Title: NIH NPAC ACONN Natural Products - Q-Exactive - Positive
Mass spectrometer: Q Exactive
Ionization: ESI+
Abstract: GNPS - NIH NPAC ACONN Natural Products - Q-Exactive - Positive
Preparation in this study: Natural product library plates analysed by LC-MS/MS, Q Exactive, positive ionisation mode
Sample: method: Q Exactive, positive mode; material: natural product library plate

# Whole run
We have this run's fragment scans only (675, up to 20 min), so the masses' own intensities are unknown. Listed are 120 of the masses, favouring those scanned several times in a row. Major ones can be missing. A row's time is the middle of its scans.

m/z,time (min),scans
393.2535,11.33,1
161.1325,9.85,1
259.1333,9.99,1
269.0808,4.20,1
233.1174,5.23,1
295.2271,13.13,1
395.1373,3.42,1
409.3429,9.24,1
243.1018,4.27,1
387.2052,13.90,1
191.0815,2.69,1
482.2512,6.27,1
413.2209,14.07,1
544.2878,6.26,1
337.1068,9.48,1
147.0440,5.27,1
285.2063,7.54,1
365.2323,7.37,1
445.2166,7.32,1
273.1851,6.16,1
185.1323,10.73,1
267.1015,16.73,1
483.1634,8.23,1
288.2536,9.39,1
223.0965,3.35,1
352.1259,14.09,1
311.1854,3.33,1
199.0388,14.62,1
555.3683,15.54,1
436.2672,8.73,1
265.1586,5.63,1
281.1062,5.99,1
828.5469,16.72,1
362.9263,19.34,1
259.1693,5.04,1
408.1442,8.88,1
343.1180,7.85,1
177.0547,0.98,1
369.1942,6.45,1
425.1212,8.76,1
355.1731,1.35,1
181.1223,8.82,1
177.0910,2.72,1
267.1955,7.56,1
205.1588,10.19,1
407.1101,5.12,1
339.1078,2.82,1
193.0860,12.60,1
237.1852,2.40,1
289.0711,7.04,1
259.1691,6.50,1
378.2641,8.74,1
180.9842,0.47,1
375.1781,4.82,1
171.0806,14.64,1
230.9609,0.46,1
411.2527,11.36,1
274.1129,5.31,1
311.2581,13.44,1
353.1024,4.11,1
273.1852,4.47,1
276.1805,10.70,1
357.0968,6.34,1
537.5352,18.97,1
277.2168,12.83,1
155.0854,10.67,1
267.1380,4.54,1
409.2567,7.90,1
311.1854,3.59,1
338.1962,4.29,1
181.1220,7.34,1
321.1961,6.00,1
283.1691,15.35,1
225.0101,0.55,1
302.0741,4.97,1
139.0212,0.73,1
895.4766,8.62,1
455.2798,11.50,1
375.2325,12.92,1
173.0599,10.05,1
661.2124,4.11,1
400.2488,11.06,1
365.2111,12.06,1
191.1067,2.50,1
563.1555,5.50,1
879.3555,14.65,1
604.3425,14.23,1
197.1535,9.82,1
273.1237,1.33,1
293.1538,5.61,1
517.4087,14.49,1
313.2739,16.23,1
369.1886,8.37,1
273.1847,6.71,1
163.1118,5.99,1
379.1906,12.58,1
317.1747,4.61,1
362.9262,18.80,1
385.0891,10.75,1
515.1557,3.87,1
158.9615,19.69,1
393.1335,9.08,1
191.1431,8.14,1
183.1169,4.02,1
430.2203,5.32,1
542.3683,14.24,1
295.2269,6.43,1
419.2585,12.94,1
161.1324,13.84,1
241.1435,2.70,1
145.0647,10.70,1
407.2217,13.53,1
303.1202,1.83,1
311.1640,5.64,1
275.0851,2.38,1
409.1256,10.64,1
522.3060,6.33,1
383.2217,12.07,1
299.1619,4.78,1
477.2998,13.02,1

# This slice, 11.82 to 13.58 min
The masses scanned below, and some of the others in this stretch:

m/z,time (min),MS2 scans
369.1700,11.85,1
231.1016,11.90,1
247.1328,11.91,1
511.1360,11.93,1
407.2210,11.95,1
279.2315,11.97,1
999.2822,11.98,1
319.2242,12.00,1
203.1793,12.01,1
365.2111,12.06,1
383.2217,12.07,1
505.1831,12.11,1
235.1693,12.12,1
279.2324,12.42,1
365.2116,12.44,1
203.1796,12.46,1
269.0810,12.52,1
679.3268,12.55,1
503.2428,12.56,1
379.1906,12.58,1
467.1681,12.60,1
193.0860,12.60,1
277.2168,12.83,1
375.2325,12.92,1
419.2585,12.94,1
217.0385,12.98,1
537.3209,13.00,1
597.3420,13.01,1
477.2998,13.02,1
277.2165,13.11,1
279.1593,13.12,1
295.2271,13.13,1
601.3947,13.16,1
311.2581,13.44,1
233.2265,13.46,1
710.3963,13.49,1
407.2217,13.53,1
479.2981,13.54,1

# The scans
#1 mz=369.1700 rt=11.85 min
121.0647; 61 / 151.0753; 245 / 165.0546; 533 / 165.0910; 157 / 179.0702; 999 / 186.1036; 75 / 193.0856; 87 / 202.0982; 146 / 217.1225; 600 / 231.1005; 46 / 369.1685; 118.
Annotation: Composition C22H25O5+; not identified further. Estimated probability 1.00.
Annotated peaks: m/z 121.0647 C8H9O+; m/z 151.0753 C9H11O2+; m/z 165.0546 C9H9O3+; m/z 165.0910 C10H13O2+; m/z 179.0702 C10H11O3+ loss of C12H14O2; m/z 193.0856 C11H13O3+ loss of C11H12O2; m/z 202.0982 C13H14O2+•; m/z 217.1225 C14H17O2+ loss of C8H8O3; m/z 369.1685 C22H25O5+ precursor

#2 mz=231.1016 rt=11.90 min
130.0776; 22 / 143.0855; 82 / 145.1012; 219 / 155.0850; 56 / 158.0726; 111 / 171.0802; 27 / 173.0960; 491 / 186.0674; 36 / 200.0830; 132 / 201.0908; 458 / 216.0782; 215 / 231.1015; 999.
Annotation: Composition C14H15O3+; not identified further. Estimated probability 0.99.
Annotated peaks: m/z 143.0855 C11H11+ loss of C3H4O3; m/z 145.1012 C11H13+ loss of C3H2O3; m/z 155.0850 C12H11+ loss of C2H4O3; m/z 158.0726 C11H10O+•; m/z 171.0802 C12H11O+ loss of C2H4O2; m/z 173.0960 C12H13O+ loss of C2H2O2; m/z 200.0830 C13H12O2+•; m/z 201.0908 C13H13O2+ loss of CH2O; m/z 216.0782 C13H12O3+•; m/z 231.1015 C14H15O3+ precursor

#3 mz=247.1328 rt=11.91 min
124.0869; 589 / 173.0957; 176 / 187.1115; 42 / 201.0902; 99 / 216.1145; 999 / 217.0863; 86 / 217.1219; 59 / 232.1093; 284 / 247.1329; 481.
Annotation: Composition C15H19O3+; not identified further. Estimated probability 1.00.
Annotated peaks: m/z 173.0957 C12H13O+ loss of C3H6O2; m/z 187.1115 C13H15O+ loss of C2H4O2; m/z 201.0902 C13H13O2+ loss of C2H6O; m/z 216.1145 C14H16O2+•; m/z 217.0863 C13H13O3+ loss of C2H6; m/z 217.1219 C14H17O2+ loss of CH2O; m/z 232.1093 C14H16O3+•; m/z 247.1329 C15H19O3+ precursor

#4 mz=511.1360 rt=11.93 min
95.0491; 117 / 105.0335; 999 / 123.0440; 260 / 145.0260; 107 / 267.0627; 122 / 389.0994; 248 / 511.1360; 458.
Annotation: Likely formula C28H24O8 ([M+Na]+, ion C28H24NaO8+). Estimated probability 0.98. Likely class: Benzene and substituted derivatives.
Annotated peaks: m/z 95.0491 C6H7O+; m/z 105.0335 C7H5O+; m/z 123.0440 C7H7O2+; m/z 145.0260 C7H6NaO2+; m/z 267.0627 C14H12NaO4+; m/z 389.0994 C21H18NaO6+ loss of C7H6O2; m/z 511.1360 C28H24NaO8+ precursor
Candidates for C28H24O8 [M+Na]+, with the chance of each: O=C(OCC1=CC(OC(=O)c2ccccc2)C(O)C(OC(=O)c2ccccc2)C1O)c1ccccc1 0.23; O=C(OCC1=CC(O)C(O)C(OC(=O)c2ccccc2)C1OC(=O)c1ccccc1)c1ccccc1 0.12; O=C(OCC1=CC(OC(=O)c2ccccc2)C(OC(=O)c2ccccc2)C(O)C1O)c1ccccc1 0.09; O=C(OCC(OC(=O)c1ccccc1)C1C(=O)CC(O)C1OC(=O)c1ccccc1)c1ccccc1 0.03; other 0.53

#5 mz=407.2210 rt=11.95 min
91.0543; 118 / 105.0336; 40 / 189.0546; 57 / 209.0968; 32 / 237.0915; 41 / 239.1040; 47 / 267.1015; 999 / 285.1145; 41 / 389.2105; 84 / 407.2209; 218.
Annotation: Composition C26H31O4+; not identified further. Estimated probability 1.00. Likely class: Stilbenes.
Annotated peaks: m/z 91.0543 C7H7+; m/z 189.0546 C11H9O3+; m/z 237.0915 C16H13O2+ loss of C10H18O2; m/z 267.1015 C17H15O3+ loss of C9H16O; m/z 389.2105 C26H29O3+ loss of H2O; m/z 407.2209 C26H31O4+ precursor

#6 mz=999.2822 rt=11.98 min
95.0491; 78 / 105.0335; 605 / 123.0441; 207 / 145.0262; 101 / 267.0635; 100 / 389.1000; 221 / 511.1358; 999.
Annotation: Comes out with scan 4, and the two masses fit one molecule, C28H24O8, as [M+Na]+ there and [2M+Na]+ here. The ion is then C56H48NaO16+.
Annotated peaks: m/z 95.0491 C6H7O+; m/z 105.0335 C7H5O+; m/z 123.0441 C7H7O2+; m/z 145.0262 C7H6NaO2+; m/z 267.0635 C14H12NaO4+; m/z 389.1000 C21H18NaO6+; m/z 511.1358 C28H24NaO8+

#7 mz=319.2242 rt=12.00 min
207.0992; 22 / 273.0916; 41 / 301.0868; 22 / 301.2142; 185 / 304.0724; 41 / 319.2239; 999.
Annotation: Likely formula C18H32O3 ([M+Na]+, ion C18H32NaO3+). Estimated probability 0.74.
Annotated peaks: m/z 207.0992 C10H16NaO3+ loss of C8H16; m/z 301.2142 C18H30NaO2+ loss of H2O; m/z 319.2239 C18H32NaO3+ precursor

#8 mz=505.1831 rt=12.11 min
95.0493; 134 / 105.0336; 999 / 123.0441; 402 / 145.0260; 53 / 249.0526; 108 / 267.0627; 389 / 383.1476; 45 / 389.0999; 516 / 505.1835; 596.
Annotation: Likely formula C27H30O8 ([M+Na]+, ion C27H30NaO8+). Estimated probability 0.70.
Annotated peaks: m/z 95.0493 C6H7O+; m/z 105.0336 C7H5O+; m/z 123.0441 C7H7O2+; m/z 145.0260 C7H6NaO2+; m/z 249.0526 C14H10NaO3+; m/z 267.0627 C14H12NaO4+; m/z 389.0999 C21H18NaO6+ loss of C6H12O2; m/z 505.1835 C27H30NaO8+ precursor
Candidates for C27H30O8 [M+Na]+, with the chance of each: CCCCCC(=O)OC1C(COC(=O)c2ccccc2)=CC(O)C(O)C1OC(=O)c1ccccc1 (in silico) 0.05; CCCCCC(=O)OC1C=C(COC(=O)c2ccccc2)C(O)C(OC(=O)c2ccccc2)C1O (in silico) 0.04; CCCCCC(=O)OC1C=CC(OC(=O)c2ccccc2)C(O)C1(O)COC(=O)c1ccccc1 (in silico) 0.04; other 0.87

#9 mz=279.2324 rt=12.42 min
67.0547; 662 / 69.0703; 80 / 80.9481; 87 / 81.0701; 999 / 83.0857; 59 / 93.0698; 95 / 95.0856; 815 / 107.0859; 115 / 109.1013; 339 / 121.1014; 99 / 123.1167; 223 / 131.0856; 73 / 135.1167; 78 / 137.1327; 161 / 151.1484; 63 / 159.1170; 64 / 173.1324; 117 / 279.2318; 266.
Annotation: Composition C18H31O2+; not identified further. Estimated probability 1.00. Likely class: Fatty Acyls.
Annotated peaks: m/z 67.0547 C5H7+; m/z 69.0703 C5H9+; m/z 81.0701 C6H9+ loss of C12H22O2; m/z 83.0857 C6H11+ loss of C12H20O2; m/z 93.0698 C7H9+ loss of C11H22O2; m/z 95.0856 C7H11+ loss of C11H20O2; m/z 107.0859 C8H11+ loss of C10H20O2; m/z 109.1013 C8H13+ loss of C10H18O2; m/z 121.1014 C9H13+ loss of C9H18O2; m/z 123.1167 C9H15+ loss of C9H16O2; m/z 131.0856 C10H11+; m/z 135.1167 C10H15+ loss of C8H16O2; m/z 137.1327 C10H17+ loss of C8H14O2; m/z 151.1484 C11H19+ loss of C7H12O2; m/z 279.2318 C18H31O2+ precursor

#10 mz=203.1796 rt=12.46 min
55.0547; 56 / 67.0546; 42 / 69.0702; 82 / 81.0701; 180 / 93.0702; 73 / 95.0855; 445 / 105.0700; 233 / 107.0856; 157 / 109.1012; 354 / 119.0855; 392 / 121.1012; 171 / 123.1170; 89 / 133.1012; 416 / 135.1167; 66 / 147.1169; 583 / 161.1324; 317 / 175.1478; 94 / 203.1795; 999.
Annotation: Composition C15H23+; not identified further. Estimated probability 1.00.
Annotated peaks: m/z 55.0547 C4H7+ loss of C11H16; m/z 67.0546 C5H7+ loss of C10H16; m/z 69.0702 C5H9+ loss of C10H14; m/z 81.0701 C6H9+ loss of C9H14; m/z 93.0702 C7H9+ loss of C8H14; m/z 95.0855 C7H11+ loss of C8H12; m/z 105.0700 C8H9+ loss of C7H14; m/z 107.0856 C8H11+ loss of C7H12; m/z 109.1012 C8H13+ loss of C7H10; m/z 119.0855 C9H11+ loss of C6H12; m/z 121.1012 C9H13+ loss of C6H10; m/z 123.1170 C9H15+ loss of C6H8; m/z 133.1012 C10H13+ loss of C5H10; m/z 135.1167 C10H15+ loss of C5H8; m/z 147.1169 C11H15+ loss of C4H8; m/z 161.1324 C12H17+ loss of C3H6; m/z 175.1478 C13H19+ loss of C2H4; m/z 203.1795 C15H23+ precursor

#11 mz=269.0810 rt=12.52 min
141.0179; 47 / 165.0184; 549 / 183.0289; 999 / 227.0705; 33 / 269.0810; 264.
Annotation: Best ion formula, uncertain: C16H13O4+. Much of the strong signal is not assigned to this ion.

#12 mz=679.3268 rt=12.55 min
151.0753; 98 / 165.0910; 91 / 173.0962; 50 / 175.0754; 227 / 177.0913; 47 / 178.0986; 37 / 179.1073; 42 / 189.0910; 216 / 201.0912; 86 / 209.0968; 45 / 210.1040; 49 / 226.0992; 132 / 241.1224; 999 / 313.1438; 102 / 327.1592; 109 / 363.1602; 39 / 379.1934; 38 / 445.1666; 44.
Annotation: Ranked ion formulas (unconfirmed): C42H47O8+ 0.53. Top candidate: [M+H]+ of C42H46O8. Assuming C42H47O8+: assigned ions: 327.1592 C20H23O4+, 313.1438 C19H21O4+, 241.1224 C16H17O2+, 209.0968 C15H13O+, 201.0912 C13H13O2+, 189.0910 C12H13O2+, 179.1073 C11H15O2+, 177.0913 C11H13O2+, 175.0754 C11H11O2+, 173.0962 C12H13O+, 165.0910 C10H13O2+, 151.0753 C9H11O2+.

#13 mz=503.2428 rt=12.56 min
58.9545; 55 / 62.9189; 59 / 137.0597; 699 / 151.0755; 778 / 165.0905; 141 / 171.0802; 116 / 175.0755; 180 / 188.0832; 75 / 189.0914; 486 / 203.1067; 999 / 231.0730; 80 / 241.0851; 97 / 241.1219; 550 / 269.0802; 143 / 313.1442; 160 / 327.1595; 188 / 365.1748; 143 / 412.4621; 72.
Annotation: Best ion formula, uncertain: C31H35O6+. Estimated probability 0.59.
Annotated peaks: m/z 137.0597 C8H9O2+; m/z 151.0755 C9H11O2+; m/z 165.0905 C10H13O2+; m/z 171.0802 C12H11O+; m/z 175.0755 C11H11O2+; m/z 189.0914 C12H13O2+; m/z 203.1067 C13H15O2+; m/z 241.0851 C15H13O3+; m/z 241.1219 C16H17O2+; m/z 269.0802 C16H13O4+; m/z 313.1442 C19H21O4+ loss of C12H14O2; m/z 327.1595 C20H23O4+ loss of C11H12O2; m/z 365.1748 C23H25O4+ loss of C8H10O2

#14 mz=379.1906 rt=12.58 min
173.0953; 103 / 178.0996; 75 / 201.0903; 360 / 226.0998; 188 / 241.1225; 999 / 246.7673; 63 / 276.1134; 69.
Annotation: Best ion formula, uncertain: C24H27O4+. Estimated probability 0.78.
Annotated peaks: m/z 173.0953 C12H13O+; m/z 201.0903 C13H13O2+ loss of C11H14O2; m/z 226.0998 C15H14O2+•; m/z 241.1225 C16H17O2+ loss of C8H10O2

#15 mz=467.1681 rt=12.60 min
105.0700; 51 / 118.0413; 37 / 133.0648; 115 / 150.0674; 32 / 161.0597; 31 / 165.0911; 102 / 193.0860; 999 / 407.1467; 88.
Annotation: Tentatively C=CCc1cc(OC)c(OC(C)C(OC(C)=O)c2cc(OC)c3c(c2)OCO3)c(OC)c1 (C24H28O8, [M+Na]+). Estimated probability 0.62. Likely class: Benzene and substituted derivatives.
Annotated peaks: m/z 105.0700 C8H9+; m/z 133.0648 C9H9O+; m/z 165.0911 C10H13O2+; m/z 193.0860 C11H13O3+; m/z 407.1467 C22H24NaO6+ loss of C2H4O2
Candidates for C24H28O8 [M+Na]+, with the chance of each: C=CCc1cc(OC)c(OC(C)C(OC(C)=O)c2cc(OC)c3c(c2)OCO3)c(OC)c1 0.62; other 0.38

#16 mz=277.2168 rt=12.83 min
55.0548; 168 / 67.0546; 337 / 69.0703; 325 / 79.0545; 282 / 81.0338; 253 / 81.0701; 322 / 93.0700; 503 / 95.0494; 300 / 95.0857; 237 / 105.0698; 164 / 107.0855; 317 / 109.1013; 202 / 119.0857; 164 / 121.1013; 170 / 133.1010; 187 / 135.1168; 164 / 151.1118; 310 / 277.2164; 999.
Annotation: Composition C18H29O2+; not identified further. Estimated probability 1.00.
Annotated peaks: m/z 55.0548 C4H7+; m/z 67.0546 C5H7+; m/z 69.0703 C5H9+; m/z 79.0545 C6H7+ loss of C12H22O2; m/z 81.0338 C5H5O+ loss of C13H24O; m/z 81.0701 C6H9+ loss of C12H20O2; m/z 93.0700 C7H9+ loss of C11H20O2; m/z 95.0494 C6H7O+ loss of C12H22O; m/z 95.0857 C7H11+ loss of C11H18O2; m/z 105.0698 C8H9+ loss of C10H20O2; m/z 107.0855 C8H11+ loss of C10H18O2; m/z 109.1013 C8H13+ loss of C10H16O2; m/z 119.0857 C9H11+ loss of C9H18O2; m/z 121.1013 C9H13+ loss of C9H16O2; m/z 133.1010 C10H13+ loss of C8H16O2; m/z 135.1168 C10H15+ loss of C8H14O2; m/z 151.1118 C10H15O+ loss of C8H14O; m/z 277.2164 C18H29O2+ precursor

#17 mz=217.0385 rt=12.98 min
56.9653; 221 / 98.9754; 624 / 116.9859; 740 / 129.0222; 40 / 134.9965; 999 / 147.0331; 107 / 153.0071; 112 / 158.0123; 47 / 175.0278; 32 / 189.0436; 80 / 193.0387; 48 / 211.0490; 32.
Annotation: Probably not a sample metabolite as such: calcium adduct ion, CaC7H13O5+. Estimated probability 0.91.

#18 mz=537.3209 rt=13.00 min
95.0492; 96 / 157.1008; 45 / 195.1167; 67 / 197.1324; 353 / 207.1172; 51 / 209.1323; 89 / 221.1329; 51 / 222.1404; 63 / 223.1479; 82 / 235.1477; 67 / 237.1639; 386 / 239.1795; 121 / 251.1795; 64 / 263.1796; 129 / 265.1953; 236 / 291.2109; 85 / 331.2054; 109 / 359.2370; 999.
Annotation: Best ion formula, uncertain: C33H45O6+. Estimated probability 0.81.
Annotated peaks: m/z 95.0492 C6H7O+; m/z 157.1008 C12H13+; m/z 195.1167 C15H15+; m/z 197.1324 C15H17+; m/z 207.1172 C16H15+; m/z 209.1323 C16H17+; m/z 221.1329 C17H17+; m/z 223.1479 C17H19+; m/z 235.1477 C18H19+; m/z 237.1639 C18H21+; m/z 239.1795 C18H23+; m/z 251.1795 C19H23+; m/z 263.1796 C20H23+; m/z 265.1953 C20H25+; m/z 291.2109 C22H27+; m/z 331.2054 C24H27O+; m/z 359.2370 C26H31O+ loss of C7H14O5

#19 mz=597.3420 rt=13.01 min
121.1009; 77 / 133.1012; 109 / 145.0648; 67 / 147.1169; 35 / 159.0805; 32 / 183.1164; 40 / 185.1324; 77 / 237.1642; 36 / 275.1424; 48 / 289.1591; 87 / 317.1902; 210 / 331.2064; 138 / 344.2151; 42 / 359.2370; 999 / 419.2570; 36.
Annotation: Low-mass fragments fit 133.1012 C10H13+, 121.1009 C9H13+.

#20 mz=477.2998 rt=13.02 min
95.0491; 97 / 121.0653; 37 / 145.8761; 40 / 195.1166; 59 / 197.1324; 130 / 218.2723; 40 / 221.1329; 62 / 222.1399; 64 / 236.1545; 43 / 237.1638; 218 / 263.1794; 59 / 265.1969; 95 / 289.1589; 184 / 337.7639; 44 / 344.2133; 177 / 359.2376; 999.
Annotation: Ranked ion formulas (unconfirmed): C31H41O4+ 0.85; C23H45N2O6S+ 0.15. Top candidate: [M+H]+ of C31H40O4. Assuming C31H41O4+: fragments: 359.2376 C26H31O+, 289.1589 C21H21O+, 263.1794 C20H23+, 237.1638 C18H21+, 221.1329 C17H17+, 197.1324 C15H17+, 195.1166 C15H15+, 95.0491 C6H7O+.

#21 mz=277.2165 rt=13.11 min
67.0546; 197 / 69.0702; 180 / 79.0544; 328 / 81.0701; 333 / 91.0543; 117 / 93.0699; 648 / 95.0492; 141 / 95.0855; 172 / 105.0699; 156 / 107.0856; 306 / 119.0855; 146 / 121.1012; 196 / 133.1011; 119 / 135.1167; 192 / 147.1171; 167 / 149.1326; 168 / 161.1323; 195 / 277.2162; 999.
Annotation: Composition C18H29O2+; not identified further. Estimated probability 1.00.
Annotated peaks: m/z 67.0546 C5H7+; m/z 69.0702 C5H9+; m/z 79.0544 C6H7+ loss of C12H22O2; m/z 81.0701 C6H9+ loss of C12H20O2; m/z 91.0543 C7H7+ loss of C11H22O2; m/z 93.0699 C7H9+ loss of C11H20O2; m/z 95.0492 C6H7O+ loss of C12H22O; m/z 95.0855 C7H11+ loss of C11H18O2; m/z 105.0699 C8H9+ loss of C10H20O2; m/z 107.0856 C8H11+ loss of C10H18O2; m/z 119.0855 C9H11+ loss of C9H18O2; m/z 121.1012 C9H13+ loss of C9H16O2; m/z 133.1011 C10H13+ loss of C8H16O2; m/z 135.1167 C10H15+ loss of C8H14O2; m/z 147.1171 C11H15+ loss of C7H14O2; m/z 149.1326 C11H17+ loss of C7H12O2; m/z 161.1323 C12H17+ loss of C6H12O2; m/z 277.2162 C18H29O2+ precursor

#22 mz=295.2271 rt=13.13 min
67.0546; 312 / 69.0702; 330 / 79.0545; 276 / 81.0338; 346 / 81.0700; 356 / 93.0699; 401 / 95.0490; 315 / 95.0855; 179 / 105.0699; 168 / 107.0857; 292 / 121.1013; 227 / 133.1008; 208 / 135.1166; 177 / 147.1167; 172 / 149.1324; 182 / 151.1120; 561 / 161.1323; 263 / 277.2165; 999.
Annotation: Tentatively the lipid FA 18:3;O (C18H30O3, [M+H]+). Estimated probability 0.55.
Annotated peaks: m/z 67.0546 C5H7+; m/z 69.0702 C5H9+; m/z 79.0545 C6H7+; m/z 81.0338 C5H5O+; m/z 81.0700 C6H9+; m/z 93.0699 C7H9+; m/z 95.0490 C6H7O+; m/z 95.0855 C7H11+; m/z 105.0699 C8H9+ loss of C10H22O3; m/z 107.0857 C8H11+ loss of C10H20O3; m/z 121.1013 C9H13+ loss of C9H18O3; m/z 133.1008 C10H13+ loss of C8H18O3; m/z 135.1166 C10H15+ loss of C8H16O3; m/z 147.1167 C11H15+ loss of C7H16O3; m/z 149.1324 C11H17+ loss of C7H14O3; m/z 151.1120 C10H15O+ loss of C8H16O2; m/z 161.1323 C12H17+ loss of C6H14O3; m/z 277.2165 C18H29O2+ loss of H2O

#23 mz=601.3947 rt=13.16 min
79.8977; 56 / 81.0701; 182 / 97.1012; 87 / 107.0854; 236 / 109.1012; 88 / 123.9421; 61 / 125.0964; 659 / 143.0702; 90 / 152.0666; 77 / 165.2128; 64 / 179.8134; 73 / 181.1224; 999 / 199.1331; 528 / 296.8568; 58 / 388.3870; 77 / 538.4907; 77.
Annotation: Best ion formula, uncertain: C32H57O10+. Estimated probability 0.60.
Annotated peaks: m/z 81.0701 C6H9+; m/z 97.1012 C7H13+; m/z 107.0854 C8H11+; m/z 109.1012 C8H13+; m/z 125.0964 C8H13O+; m/z 143.0702 C7H11O3+; m/z 181.1224 C11H17O2+; m/z 199.1331 C11H19O3+

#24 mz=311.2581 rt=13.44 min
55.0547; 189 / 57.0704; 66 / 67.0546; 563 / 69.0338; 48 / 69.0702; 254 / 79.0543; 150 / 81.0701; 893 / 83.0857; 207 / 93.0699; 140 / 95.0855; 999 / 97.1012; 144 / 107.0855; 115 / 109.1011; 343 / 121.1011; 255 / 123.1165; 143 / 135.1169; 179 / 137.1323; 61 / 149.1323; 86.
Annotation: Composition C19H35O3+; not identified further. Estimated probability 1.00. Likely class: Fatty Acyls.
Annotated peaks: m/z 55.0547 C4H7+; m/z 57.0704 C4H9+; m/z 67.0546 C5H7+; m/z 69.0338 C4H5O+; m/z 69.0702 C5H9+; m/z 79.0543 C6H7+; m/z 81.0701 C6H9+; m/z 83.0857 C6H11+; m/z 93.0699 C7H9+; m/z 95.0855 C7H11+; m/z 97.1012 C7H13+; m/z 107.0855 C8H11+; m/z 109.1011 C8H13+; m/z 121.1011 C9H13+ loss of C10H22O3; m/z 123.1165 C9H15+ loss of C10H20O3; m/z 135.1169 C10H15+ loss of C9H20O3; m/z 137.1323 C10H17+ loss of C9H18O3; m/z 149.1323 C11H17+ loss of C8H18O3

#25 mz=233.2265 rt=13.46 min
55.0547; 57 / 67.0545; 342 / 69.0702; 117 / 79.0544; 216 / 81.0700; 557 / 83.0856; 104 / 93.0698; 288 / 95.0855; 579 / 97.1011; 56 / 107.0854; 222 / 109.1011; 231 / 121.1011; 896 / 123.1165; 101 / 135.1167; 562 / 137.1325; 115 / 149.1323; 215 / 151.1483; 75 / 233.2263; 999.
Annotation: Composition C17H29+; not identified further. Estimated probability 1.00.
Annotated peaks: m/z 55.0547 C4H7+ loss of C13H22; m/z 67.0545 C5H7+ loss of C12H22; m/z 69.0702 C5H9+ loss of C12H20; m/z 79.0544 C6H7+ loss of C11H22; m/z 81.0700 C6H9+ loss of C11H20; m/z 83.0856 C6H11+ loss of C11H18; m/z 93.0698 C7H9+ loss of C10H20; m/z 95.0855 C7H11+ loss of C10H18; m/z 97.1011 C7H13+ loss of C10H16; m/z 107.0854 C8H11+ loss of C9H18; m/z 109.1011 C8H13+ loss of C9H16; m/z 121.1011 C9H13+ loss of C8H16; m/z 123.1165 C9H15+ loss of C8H14; m/z 135.1167 C10H15+ loss of C7H14; m/z 137.1325 C10H17+ loss of C7H12; m/z 149.1323 C11H17+ loss of C6H12; m/z 151.1483 C11H19+ loss of C6H10; m/z 233.2263 C17H29+ precursor

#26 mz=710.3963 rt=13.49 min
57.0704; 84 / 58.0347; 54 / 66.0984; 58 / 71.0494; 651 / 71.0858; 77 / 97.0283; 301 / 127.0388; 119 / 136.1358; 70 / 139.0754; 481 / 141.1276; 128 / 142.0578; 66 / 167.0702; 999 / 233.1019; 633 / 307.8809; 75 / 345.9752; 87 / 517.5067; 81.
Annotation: Ranked ion formulas (unconfirmed): C33H60NO15+ 0.77. Top candidate: [M+NH4]+ of C33H56O15. Assuming C33H60NO15+: fragment formulas: 233.1019 C10H17O6+, 167.0702 C9H11O3+, 141.1276 C9H17O+, 139.0754 C8H11O2+, 127.0388 C6H7O3+, 97.0283 C5H5O2+, 71.0858 C5H11+, 71.0494 C4H7O+, 57.0704 C4H9+.

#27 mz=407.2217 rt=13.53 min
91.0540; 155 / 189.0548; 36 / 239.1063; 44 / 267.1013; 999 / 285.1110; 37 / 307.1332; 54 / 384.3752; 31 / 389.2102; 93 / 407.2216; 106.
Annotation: Composition C26H31O4+; not identified further. Estimated probability 1.00. Likely class: Stilbenes.
Annotated peaks: m/z 91.0540 C7H7+; m/z 239.1063 C16H15O2+ loss of C10H16O2; m/z 267.1013 C17H15O3+ loss of C9H16O; m/z 307.1332 C20H19O3+ loss of C6H12O; m/z 389.2102 C26H29O3+ loss of H2O; m/z 407.2216 C26H31O4+ precursor

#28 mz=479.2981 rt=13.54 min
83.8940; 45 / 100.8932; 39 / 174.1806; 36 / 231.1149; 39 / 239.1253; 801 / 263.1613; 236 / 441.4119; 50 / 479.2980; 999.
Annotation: Ranked ion formulas (unconfirmed): C25H44NaO7+ 0.33.

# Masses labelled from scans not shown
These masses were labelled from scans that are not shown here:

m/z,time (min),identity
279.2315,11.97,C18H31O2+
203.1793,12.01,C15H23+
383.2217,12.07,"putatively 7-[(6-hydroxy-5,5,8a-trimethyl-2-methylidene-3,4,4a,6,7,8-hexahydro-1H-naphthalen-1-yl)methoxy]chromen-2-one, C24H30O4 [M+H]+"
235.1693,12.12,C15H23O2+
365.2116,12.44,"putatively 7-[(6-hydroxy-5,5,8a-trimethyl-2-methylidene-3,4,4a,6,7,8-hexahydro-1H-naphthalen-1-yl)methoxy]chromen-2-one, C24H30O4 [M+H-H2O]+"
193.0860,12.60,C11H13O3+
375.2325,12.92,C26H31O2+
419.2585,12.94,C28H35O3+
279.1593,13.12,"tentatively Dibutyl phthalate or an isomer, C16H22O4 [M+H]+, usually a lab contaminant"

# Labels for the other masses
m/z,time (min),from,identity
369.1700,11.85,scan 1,C22H25O5+
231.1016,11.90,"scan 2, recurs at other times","C14H15O3+ (perhaps background, or a peak's tail)"
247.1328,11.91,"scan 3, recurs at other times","C15H19O3+ (perhaps background, or a peak's tail)"
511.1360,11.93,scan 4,probably C28H24O8 [M+Na]+
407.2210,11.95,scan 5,C26H31O4+
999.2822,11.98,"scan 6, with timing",probably [2M+Na]+ of the molecule that gives 511.1360 (C28H24O8)
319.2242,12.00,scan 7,probably C18H32O3 [M+Na]+
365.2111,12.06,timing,probably [M+H-H2O]+ of the molecule that gives 383.2217 (C24H30O4)
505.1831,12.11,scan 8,probably C27H30O8 [M+Na]+
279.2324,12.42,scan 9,C18H31O2+
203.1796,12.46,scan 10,C15H23+
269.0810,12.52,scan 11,tentatively C16H13O4+ (the spectrum may be mixed)
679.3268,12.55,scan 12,unknown
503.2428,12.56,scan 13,tentatively C31H35O6+
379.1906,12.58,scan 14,tentatively C24H27O4+
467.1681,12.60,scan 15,"tentatively C=CCc1cc(OC)c(OC(C)C(OC(C)=O)c2cc(OC)c3c(c2)OCO3)c(OC)c1, C24H28O8 [M+Na]+"
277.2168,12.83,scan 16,C18H29O2+
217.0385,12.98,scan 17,probably a calcium adduct ion
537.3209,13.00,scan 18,tentatively C33H45O6+
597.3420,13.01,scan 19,unknown
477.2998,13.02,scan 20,unknown
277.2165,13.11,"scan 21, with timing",probably [M+H-H2O]+ of the molecule that gives 295.2271 (tentatively FA 18:3;O)
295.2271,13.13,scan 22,"tentatively FA 18:3;O, C18H30O3 [M+H]+"
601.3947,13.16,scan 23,tentatively C32H57O10+
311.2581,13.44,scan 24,C19H35O3+
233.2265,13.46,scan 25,C17H29+
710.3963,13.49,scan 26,unknown
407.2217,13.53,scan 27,C26H31O4+
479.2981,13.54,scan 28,unknown

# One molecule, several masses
- At 11.93 min, 2 masses probably come from one molecule, C28H24O8: 511.1360 [M+Na]+ and 999.2822 [2M+Na]+.
- At 12.07 min, 2 masses probably come from one molecule, putatively 7-[(6-hydroxy-5,5,8a-trimethyl-2-methylidene-3,4,4a,6,7,8-hexahydro-1H-naphthalen-1-yl)methoxy]chromen-2-one (C24H30O4): 383.2217 [M+H]+ and 365.2111 [M+H-H2O]+.
- At 13.13 min, 2 masses probably come from one molecule, tentatively FA 18:3;O (C18H30O3): 295.2271 [M+H]+ and 277.2165 [M+H-H2O]+.